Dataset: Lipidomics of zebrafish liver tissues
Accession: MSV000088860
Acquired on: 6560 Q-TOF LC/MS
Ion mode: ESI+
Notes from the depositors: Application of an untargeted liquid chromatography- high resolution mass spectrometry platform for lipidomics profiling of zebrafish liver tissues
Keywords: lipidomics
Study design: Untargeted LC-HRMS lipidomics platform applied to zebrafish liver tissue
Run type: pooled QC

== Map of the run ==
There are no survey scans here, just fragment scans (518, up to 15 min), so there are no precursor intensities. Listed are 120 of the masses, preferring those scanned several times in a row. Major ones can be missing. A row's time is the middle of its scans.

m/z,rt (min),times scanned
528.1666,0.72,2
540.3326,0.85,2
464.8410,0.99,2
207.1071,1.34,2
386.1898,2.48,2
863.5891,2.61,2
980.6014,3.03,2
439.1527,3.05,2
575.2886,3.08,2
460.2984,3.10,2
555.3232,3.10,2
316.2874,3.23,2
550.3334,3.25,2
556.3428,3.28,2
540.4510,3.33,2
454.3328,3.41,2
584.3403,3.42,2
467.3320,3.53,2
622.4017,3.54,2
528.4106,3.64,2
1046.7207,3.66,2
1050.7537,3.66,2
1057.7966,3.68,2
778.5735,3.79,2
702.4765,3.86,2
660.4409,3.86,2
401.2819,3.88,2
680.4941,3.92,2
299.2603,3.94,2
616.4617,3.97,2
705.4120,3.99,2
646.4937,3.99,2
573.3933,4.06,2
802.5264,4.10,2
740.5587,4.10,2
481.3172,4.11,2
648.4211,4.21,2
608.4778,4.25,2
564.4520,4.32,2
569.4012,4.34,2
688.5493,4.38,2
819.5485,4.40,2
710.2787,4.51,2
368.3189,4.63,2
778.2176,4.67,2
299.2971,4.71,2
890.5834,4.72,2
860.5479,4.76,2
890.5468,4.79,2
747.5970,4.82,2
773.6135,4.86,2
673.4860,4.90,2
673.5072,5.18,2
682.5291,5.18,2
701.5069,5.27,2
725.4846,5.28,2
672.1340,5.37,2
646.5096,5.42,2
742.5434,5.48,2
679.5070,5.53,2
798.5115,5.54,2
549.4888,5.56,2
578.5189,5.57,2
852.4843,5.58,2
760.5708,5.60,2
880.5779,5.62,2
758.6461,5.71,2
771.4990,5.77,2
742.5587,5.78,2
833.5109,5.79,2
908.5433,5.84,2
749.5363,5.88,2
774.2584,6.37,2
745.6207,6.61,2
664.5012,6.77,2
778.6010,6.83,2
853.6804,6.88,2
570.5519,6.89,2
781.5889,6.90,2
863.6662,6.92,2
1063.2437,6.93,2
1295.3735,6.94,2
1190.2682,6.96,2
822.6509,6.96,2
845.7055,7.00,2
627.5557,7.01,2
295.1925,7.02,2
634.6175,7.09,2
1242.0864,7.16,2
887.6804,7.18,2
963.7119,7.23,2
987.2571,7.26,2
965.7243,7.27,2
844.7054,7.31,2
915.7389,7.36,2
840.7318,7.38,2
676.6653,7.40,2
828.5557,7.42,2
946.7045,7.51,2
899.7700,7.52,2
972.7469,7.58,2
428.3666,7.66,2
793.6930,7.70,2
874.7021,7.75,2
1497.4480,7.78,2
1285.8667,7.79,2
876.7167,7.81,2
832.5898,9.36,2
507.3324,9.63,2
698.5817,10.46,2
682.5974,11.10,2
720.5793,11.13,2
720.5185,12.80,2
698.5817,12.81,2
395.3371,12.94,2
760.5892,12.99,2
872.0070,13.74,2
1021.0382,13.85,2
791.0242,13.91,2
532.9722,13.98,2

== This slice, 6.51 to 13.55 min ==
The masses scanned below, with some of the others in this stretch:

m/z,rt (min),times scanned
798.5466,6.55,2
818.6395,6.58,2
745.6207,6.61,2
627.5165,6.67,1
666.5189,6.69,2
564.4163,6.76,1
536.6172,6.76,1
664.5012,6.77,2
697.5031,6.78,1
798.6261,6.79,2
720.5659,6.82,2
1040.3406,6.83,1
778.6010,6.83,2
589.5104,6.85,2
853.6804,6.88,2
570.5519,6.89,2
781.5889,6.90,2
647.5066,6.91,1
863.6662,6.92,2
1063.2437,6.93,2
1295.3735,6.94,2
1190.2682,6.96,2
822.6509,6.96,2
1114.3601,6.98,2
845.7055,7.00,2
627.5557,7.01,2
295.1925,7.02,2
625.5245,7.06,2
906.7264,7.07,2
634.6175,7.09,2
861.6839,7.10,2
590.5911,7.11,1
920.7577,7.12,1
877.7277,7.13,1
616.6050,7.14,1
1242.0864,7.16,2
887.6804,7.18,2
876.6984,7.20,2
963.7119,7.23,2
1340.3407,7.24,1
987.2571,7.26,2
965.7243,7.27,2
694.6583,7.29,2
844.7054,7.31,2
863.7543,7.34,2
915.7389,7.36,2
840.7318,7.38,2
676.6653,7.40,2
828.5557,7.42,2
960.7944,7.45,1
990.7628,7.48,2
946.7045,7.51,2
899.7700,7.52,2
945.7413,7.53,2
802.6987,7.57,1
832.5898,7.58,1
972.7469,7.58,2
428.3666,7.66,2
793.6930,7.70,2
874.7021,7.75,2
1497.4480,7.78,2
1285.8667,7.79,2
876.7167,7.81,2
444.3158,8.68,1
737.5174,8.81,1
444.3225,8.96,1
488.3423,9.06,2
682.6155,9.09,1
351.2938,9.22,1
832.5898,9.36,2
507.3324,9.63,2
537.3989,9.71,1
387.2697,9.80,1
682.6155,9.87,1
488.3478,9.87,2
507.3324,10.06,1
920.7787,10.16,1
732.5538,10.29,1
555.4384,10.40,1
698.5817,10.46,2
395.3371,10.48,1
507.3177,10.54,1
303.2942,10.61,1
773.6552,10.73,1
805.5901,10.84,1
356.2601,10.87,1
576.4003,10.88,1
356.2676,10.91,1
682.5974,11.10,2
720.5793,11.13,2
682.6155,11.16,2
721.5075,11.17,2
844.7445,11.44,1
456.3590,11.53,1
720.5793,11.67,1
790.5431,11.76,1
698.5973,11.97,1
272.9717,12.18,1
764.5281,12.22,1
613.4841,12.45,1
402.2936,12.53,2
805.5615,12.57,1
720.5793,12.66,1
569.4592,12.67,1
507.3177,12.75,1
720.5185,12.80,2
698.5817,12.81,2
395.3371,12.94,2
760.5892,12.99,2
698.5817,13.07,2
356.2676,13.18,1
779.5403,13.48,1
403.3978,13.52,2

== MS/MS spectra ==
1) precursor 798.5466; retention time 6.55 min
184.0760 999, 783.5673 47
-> C42H82KNO8P+; most likely C42H82NO8P as [M+K]+. No structure assigned. Estimated probability 0.80. Likely class: Glycerophospholipids. This scan alone may not settle the call.

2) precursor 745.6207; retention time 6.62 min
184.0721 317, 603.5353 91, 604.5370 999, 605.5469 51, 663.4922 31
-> Ion formula probably C42H86N2O6P+.

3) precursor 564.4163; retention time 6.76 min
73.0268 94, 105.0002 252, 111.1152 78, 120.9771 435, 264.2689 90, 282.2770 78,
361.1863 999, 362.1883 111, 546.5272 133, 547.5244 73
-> Ion formula probably C30H62NO4S2+. This ion alone may not settle the call. Some main peaks are unassigned, so the spectrum may be mixed.

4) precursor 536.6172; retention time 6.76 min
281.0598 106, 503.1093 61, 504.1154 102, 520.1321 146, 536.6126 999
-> Ion formula probably C37H78N+.

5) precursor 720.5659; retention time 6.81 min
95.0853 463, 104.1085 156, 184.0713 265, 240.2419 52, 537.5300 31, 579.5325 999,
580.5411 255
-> Fragment formulas: 579.5325 C37H71O4+, 95.0853 C7H11+. The ion is C39H79NO8P+. Estimated probability 1.00. Likely class: Glycerophospholipids.

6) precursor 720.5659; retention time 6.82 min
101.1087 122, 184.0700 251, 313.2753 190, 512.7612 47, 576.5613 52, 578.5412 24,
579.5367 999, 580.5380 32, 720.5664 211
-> The ion is C39H79NO8P+. Estimated probability 1.00. Likely class: Glycerophospholipids.

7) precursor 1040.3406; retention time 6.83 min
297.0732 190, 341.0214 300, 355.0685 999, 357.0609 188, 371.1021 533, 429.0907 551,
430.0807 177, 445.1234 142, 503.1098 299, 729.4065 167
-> Reads as siloxane background ion. Estimated probability 0.95.

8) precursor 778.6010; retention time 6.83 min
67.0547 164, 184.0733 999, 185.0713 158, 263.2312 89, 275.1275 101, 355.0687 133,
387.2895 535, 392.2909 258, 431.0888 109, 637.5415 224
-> Assigned product ions: 637.5415 C39H73O6+, 392.2909 C20H43NO4P+, 387.2895 C25H39O3+, 184.0733 C5H15NO4P+. Ion formula probably C42H85NO9P+. Estimated probability 0.68.

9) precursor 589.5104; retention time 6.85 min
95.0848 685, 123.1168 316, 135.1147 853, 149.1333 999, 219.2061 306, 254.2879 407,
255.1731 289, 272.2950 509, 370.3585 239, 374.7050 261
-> Low-mass fragments fit 149.1333 C11H17+, 123.1168 C9H15+, 95.0848 C7H11+.

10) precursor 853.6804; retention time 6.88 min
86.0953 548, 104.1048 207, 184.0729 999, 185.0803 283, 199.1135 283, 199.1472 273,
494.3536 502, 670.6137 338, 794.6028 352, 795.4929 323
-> Neutral losses: C3H9N to 794.6028. Low-mass fragments fit 86.0953 C5H12N+.

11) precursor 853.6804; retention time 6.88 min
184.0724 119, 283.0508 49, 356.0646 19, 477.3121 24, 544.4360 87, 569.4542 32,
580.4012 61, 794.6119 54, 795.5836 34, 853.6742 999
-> Ion formula probably C47H95N2NaO7P+. This ion alone may not settle the call. Estimated probability 0.85.

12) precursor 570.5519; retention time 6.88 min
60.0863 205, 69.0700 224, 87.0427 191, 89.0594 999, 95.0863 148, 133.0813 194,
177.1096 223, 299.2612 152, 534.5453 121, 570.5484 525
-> Low-mass fragments fit 95.0863 C7H11+, 89.0594 C4H9O2+, 69.0700 C5H9+.

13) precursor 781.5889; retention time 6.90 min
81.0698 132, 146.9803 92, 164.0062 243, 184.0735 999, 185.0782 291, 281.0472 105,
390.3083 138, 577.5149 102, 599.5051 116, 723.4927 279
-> Assigned product ions: 184.0735 C5H15NO4P+, 81.0698 C6H9+. A weak lead: SM 39:5;O3, C44H81N2O7P, [M+H]+. Estimated probability 0.57.

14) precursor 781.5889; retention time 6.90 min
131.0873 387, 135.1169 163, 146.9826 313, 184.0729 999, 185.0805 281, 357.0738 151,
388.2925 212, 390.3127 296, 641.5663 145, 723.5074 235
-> Peaks explained: 185.0805 C9H13O4+, 184.0729 C5H15NO4P+. Ion formula probably C44H82N2O7P+. Estimated probability 0.74.

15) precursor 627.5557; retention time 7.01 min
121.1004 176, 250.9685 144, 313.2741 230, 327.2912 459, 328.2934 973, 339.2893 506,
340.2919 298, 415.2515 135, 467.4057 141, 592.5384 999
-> Low-mass fragments fit 121.1004 C9H13+.

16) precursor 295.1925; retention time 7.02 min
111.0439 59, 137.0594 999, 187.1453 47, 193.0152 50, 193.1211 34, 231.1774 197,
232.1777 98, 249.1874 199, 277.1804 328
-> Assigned product ions: 277.1804 C17H25O3+, 137.0594 C8H9O2+, 111.0439 C6H7O2+. C17H27O4+; most likely C17H26O4 as [M+H]+. No structure assigned. Estimated probability 0.94.

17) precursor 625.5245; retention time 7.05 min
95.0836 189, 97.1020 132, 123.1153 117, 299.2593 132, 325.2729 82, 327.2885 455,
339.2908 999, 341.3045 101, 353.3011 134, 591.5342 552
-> Low-mass fragments fit 97.1020 C7H13+.

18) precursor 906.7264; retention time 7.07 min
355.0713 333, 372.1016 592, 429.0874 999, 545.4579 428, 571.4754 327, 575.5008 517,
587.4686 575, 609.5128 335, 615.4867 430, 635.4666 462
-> Not annotated.

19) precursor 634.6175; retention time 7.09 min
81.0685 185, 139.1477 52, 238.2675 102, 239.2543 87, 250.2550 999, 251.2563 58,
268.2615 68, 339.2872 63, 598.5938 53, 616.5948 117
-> The ion is C41H80NO3+. This scan alone may not settle the call.

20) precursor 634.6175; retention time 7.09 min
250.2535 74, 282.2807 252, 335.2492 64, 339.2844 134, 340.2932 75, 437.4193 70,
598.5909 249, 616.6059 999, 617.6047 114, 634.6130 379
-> Neutral losses: 2 H2O to 598.5909. Fragments: 616.6059 C41H78NO2+, 598.5909 C41H76NO+, 282.2807 C18H36NO+, 250.2535 C17H32N+. C41H80NO3+; most likely C41H79NO3 as [M+H]+. No structure assigned. Estimated probability 0.91. Likely class: Sphingolipids.

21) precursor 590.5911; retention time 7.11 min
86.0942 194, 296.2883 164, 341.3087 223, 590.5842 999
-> Ion formula probably C39H76NO2+.

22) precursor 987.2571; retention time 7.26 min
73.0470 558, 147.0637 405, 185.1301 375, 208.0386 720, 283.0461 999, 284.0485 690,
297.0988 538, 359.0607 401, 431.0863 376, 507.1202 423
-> Unknown.

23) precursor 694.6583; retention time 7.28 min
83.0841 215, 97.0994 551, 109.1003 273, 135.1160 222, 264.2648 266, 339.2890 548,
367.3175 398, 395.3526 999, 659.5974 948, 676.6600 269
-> Low-mass fragments fit 135.1160 C10H15+, 109.1003 C8H13+.

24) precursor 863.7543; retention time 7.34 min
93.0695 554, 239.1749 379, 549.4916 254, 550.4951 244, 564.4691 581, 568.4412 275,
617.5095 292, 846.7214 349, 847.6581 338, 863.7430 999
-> Neutral losses: NH3 to 846.7214. Low-mass fragments fit 93.0695 C7H9+.

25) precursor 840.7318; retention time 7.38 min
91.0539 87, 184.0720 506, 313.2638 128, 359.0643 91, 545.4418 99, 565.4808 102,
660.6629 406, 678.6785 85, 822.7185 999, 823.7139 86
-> Neutral losses: C6H12O6 to 660.6629. Low-mass fragments fit 91.0539 C7H7+.

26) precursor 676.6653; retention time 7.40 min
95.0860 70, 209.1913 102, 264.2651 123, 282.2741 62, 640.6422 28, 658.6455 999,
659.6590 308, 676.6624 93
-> Neutral losses: H2O to 658.6455. C44H86NO3+; most likely C44H85NO3 as [M+H]+. No structure assigned. Estimated probability 0.89.

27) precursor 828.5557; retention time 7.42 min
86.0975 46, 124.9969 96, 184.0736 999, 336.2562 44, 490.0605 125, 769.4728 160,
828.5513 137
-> Neutral losses: C3H9N to 769.4728. Ion formula probably C46H80NNaO8P+. This ion alone may not settle the call. Estimated probability 0.72.

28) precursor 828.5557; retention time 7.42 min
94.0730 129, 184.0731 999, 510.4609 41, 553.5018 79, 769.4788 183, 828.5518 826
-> Ion formula probably C46H80NNaO8P+. This ion alone may not settle the call. Estimated probability 0.68.

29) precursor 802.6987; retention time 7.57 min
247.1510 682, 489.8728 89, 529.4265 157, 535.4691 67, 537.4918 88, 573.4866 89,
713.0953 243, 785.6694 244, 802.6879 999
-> Ion formula probably C50H92NO6+.

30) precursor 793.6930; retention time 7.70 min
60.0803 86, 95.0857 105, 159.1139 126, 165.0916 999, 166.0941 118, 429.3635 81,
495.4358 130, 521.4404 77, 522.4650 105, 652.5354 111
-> Low-mass fragments fit 95.0857 C7H11+, 60.0803 C3H10N+.

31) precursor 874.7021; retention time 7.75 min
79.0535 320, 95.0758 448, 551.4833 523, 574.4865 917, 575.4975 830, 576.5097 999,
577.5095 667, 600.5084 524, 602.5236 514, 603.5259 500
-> Ion formula probably C55H94NaO6+. What was isolated is the M+1 isotope of that ion.

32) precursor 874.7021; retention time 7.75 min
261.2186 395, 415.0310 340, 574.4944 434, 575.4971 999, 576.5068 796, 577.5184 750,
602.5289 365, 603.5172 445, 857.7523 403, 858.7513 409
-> Ion formula probably C55H94NaO6+.

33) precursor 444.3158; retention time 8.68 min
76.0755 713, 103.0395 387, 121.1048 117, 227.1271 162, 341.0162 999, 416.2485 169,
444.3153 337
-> Low-mass fragments fit 103.0395 C4H7O3+, 76.0755 C3H10NO+.

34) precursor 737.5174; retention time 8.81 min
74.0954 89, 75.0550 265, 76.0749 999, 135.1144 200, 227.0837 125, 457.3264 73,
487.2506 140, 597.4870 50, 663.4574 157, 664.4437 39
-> Low-mass fragments fit 76.0749 C3H10NO+, 75.0550 C2H7N2O+, 74.0954 C4H12N+.

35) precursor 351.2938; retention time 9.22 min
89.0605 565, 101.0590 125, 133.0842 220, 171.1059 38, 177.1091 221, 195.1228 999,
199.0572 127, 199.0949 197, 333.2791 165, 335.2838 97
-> Neutral losses: H2O to 333.2791. Low-mass fragments fit 89.0605 C4H9O2+.

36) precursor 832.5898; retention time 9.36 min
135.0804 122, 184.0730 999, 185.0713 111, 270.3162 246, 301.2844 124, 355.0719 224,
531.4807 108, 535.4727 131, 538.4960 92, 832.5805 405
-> Fragments are those of a phosphatidylcholine. Mass fits PC 40:7, C48H82NO8P, as [M+H]+.

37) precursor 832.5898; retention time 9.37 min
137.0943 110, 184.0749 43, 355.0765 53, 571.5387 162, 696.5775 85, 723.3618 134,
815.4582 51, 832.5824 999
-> Ion formula probably C48H83NO8P+.

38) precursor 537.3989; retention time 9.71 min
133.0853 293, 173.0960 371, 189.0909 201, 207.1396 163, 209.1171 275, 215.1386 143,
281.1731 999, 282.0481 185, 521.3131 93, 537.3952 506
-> Assigned ions: 281.1731 C16H25O4+, 209.1171 C12H17O3+, 189.0909 C12H13O2+, 173.0960 C12H13O+. Ion formula probably C35H53O4+. Estimated probability 0.58.

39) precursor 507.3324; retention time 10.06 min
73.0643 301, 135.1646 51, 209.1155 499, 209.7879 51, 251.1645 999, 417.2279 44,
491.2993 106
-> Formula candidates: C27H48NaO7+ 0.15.

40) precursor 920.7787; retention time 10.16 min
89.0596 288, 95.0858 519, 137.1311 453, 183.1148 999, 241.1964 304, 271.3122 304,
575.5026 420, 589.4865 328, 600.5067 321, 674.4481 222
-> Ion formula probably C59H102NO6+. Estimated probability 0.81.

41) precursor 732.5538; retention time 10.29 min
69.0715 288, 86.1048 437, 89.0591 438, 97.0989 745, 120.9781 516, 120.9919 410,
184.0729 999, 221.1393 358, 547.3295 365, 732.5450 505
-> Low-mass fragments fit 89.0591 C4H9O2+.

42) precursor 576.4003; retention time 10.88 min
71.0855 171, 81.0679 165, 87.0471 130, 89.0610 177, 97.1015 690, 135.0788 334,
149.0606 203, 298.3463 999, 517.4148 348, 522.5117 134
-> Low-mass fragments fit 97.1015 C7H13+, 71.0855 C5H11+.

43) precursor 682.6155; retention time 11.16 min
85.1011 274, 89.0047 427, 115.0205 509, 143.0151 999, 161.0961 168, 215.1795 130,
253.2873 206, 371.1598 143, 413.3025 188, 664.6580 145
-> Low-mass fragments fit 85.1011 C6H13+.

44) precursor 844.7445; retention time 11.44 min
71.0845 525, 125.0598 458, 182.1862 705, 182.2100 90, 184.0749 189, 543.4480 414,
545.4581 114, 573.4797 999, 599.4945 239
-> Peaks explained: 545.4581 C35H61O4+, 184.0749 C12H10NO+, 125.0598 C7H9O2+, 71.0845 C5H11+. The ion is C53H98NO6+.

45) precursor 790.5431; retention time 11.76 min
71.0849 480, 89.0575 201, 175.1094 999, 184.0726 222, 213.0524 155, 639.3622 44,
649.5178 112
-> Neutral losses: C2H8NO4P to 649.5178. Low-mass fragments fit 71.0849 C5H11+.

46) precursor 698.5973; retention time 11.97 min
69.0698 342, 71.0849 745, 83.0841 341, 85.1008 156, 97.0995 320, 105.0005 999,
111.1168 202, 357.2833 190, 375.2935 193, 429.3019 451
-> Low-mass fragments fit 111.1168 C8H15+, 85.1008 C6H13+, 71.0849 C5H11+, 69.0698 C5H9+.

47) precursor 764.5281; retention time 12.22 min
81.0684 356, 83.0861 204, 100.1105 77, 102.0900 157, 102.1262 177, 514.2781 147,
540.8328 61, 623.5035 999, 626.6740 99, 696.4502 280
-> Level 3: PE 38:6 | C43H74NO8P | [M+H]+.

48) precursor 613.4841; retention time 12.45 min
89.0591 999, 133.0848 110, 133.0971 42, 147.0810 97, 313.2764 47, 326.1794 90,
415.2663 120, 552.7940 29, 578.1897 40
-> Low-mass fragments fit 89.0591 C4H9O2+. Formula candidates: C34H65N2O7+ 0.19.

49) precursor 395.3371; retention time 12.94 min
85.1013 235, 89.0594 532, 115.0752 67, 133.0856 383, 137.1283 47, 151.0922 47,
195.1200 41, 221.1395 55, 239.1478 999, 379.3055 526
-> Low-mass fragments fit 89.0594 C4H9O2+, 85.1013 C6H13+.

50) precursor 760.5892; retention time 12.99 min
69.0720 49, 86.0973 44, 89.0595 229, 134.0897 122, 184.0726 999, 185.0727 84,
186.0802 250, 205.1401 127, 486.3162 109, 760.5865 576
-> Fragments are those of a phosphatidylcholine. Mass fits PC 34:1, C42H82NO8P, as [M+H]+.

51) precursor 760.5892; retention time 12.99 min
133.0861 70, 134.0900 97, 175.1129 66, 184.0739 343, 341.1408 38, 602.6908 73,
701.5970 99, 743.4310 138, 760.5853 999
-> Fragments are those of a phosphatidylcholine. Mass fits PC 34:1, C42H82NO8P, as [M+H]+.

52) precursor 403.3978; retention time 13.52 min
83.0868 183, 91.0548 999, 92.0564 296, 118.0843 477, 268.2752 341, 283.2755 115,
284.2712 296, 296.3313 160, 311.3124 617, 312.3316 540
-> Neutral losses: C3H9NO2 to 312.3316. Low-mass fragments fit 91.0548 C7H7+.

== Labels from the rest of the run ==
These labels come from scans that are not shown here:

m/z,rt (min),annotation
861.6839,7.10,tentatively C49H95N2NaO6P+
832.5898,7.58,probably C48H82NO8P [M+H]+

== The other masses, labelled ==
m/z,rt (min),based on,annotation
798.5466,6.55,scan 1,probably C42H82NO8P [M+K]+
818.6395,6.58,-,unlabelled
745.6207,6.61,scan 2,tentatively C42H86N2O6P+
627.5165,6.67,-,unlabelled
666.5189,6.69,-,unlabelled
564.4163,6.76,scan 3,tentatively C30H62NO4S2+ (the spectrum may be mixed)
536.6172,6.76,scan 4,tentatively C37H78N+
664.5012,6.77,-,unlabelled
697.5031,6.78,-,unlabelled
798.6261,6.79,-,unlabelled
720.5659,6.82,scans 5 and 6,C39H79NO8P+
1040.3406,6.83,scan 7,probably a siloxane background ion
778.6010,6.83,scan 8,tentatively C42H85NO9P+
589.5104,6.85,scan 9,unlabelled
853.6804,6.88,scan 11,tentatively C47H95N2NaO7P+
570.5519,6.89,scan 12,unlabelled
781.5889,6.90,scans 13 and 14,"tentatively SM 39:5;O3, C44H81N2O7P [M+H]+"
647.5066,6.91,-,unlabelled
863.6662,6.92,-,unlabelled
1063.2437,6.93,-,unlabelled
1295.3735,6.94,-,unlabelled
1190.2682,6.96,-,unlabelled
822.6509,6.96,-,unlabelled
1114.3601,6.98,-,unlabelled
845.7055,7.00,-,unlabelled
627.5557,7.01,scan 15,unlabelled
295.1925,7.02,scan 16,probably C17H26O4 [M+H]+
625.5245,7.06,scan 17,unlabelled
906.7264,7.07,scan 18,unlabelled
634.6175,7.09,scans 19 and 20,probably C41H79NO3 [M+H]+
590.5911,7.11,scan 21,tentatively C39H76NO2+
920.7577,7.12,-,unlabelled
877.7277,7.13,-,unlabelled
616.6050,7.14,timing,probably [M+H-H2O]+ of the molecule that gives 634.6175 (C41H79NO3)
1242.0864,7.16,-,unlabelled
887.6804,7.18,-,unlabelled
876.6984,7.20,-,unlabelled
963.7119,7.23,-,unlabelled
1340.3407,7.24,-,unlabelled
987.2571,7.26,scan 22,unlabelled
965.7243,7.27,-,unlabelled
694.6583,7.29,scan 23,unlabelled
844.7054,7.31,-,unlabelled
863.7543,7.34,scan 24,unlabelled
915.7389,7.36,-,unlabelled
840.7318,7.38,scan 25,unlabelled
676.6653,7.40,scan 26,probably C44H85NO3 [M+H]+
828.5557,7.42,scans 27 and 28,tentatively C46H80NNaO8P+
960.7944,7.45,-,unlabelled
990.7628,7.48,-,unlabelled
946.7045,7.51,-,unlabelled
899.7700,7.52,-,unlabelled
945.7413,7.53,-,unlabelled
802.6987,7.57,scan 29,tentatively C50H92NO6+
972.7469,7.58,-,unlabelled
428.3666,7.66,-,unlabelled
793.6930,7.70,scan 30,unlabelled
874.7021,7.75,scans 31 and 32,perhaps an isotope peak of C55H94NaO6+
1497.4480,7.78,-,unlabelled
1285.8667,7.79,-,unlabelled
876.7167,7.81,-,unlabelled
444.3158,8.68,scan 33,unlabelled
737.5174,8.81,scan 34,unlabelled
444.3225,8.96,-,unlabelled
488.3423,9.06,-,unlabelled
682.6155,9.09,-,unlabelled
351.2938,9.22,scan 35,unlabelled
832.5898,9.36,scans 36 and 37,"PC 40:7, C48H82NO8P [M+H]+"
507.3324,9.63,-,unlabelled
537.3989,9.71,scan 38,tentatively C35H53O4+
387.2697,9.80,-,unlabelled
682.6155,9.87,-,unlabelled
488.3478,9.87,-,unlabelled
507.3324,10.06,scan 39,unlabelled
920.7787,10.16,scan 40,tentatively C59H102NO6+
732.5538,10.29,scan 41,unlabelled
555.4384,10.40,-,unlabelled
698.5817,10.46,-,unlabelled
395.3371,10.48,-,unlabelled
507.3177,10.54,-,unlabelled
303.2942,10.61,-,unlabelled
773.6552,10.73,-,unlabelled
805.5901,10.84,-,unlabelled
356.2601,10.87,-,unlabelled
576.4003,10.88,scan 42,unlabelled
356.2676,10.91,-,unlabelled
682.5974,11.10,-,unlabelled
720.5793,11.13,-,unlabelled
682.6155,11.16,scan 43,unlabelled
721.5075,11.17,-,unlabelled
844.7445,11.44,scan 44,probably C53H98NO6+
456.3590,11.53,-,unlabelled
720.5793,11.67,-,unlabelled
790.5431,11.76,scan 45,unlabelled
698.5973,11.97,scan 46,unlabelled
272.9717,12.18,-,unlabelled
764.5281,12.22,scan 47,"PE 38:6, C43H74NO8P [M+H]+"
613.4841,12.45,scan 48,unlabelled
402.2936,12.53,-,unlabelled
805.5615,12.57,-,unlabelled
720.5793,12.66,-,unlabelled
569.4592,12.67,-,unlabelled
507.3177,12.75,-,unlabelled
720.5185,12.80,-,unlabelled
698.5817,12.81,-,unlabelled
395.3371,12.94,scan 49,unlabelled
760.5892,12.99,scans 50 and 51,"PC 34:1, C42H82NO8P [M+H]+"
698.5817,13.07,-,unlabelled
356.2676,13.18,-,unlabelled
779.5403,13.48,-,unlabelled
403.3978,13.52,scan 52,unlabelled

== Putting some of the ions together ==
- At 7.09 min, 2 masses probably come from one molecule, C41H79NO3: 634.6175 [M+H]+ and 616.6050 [M+H-H2O]+.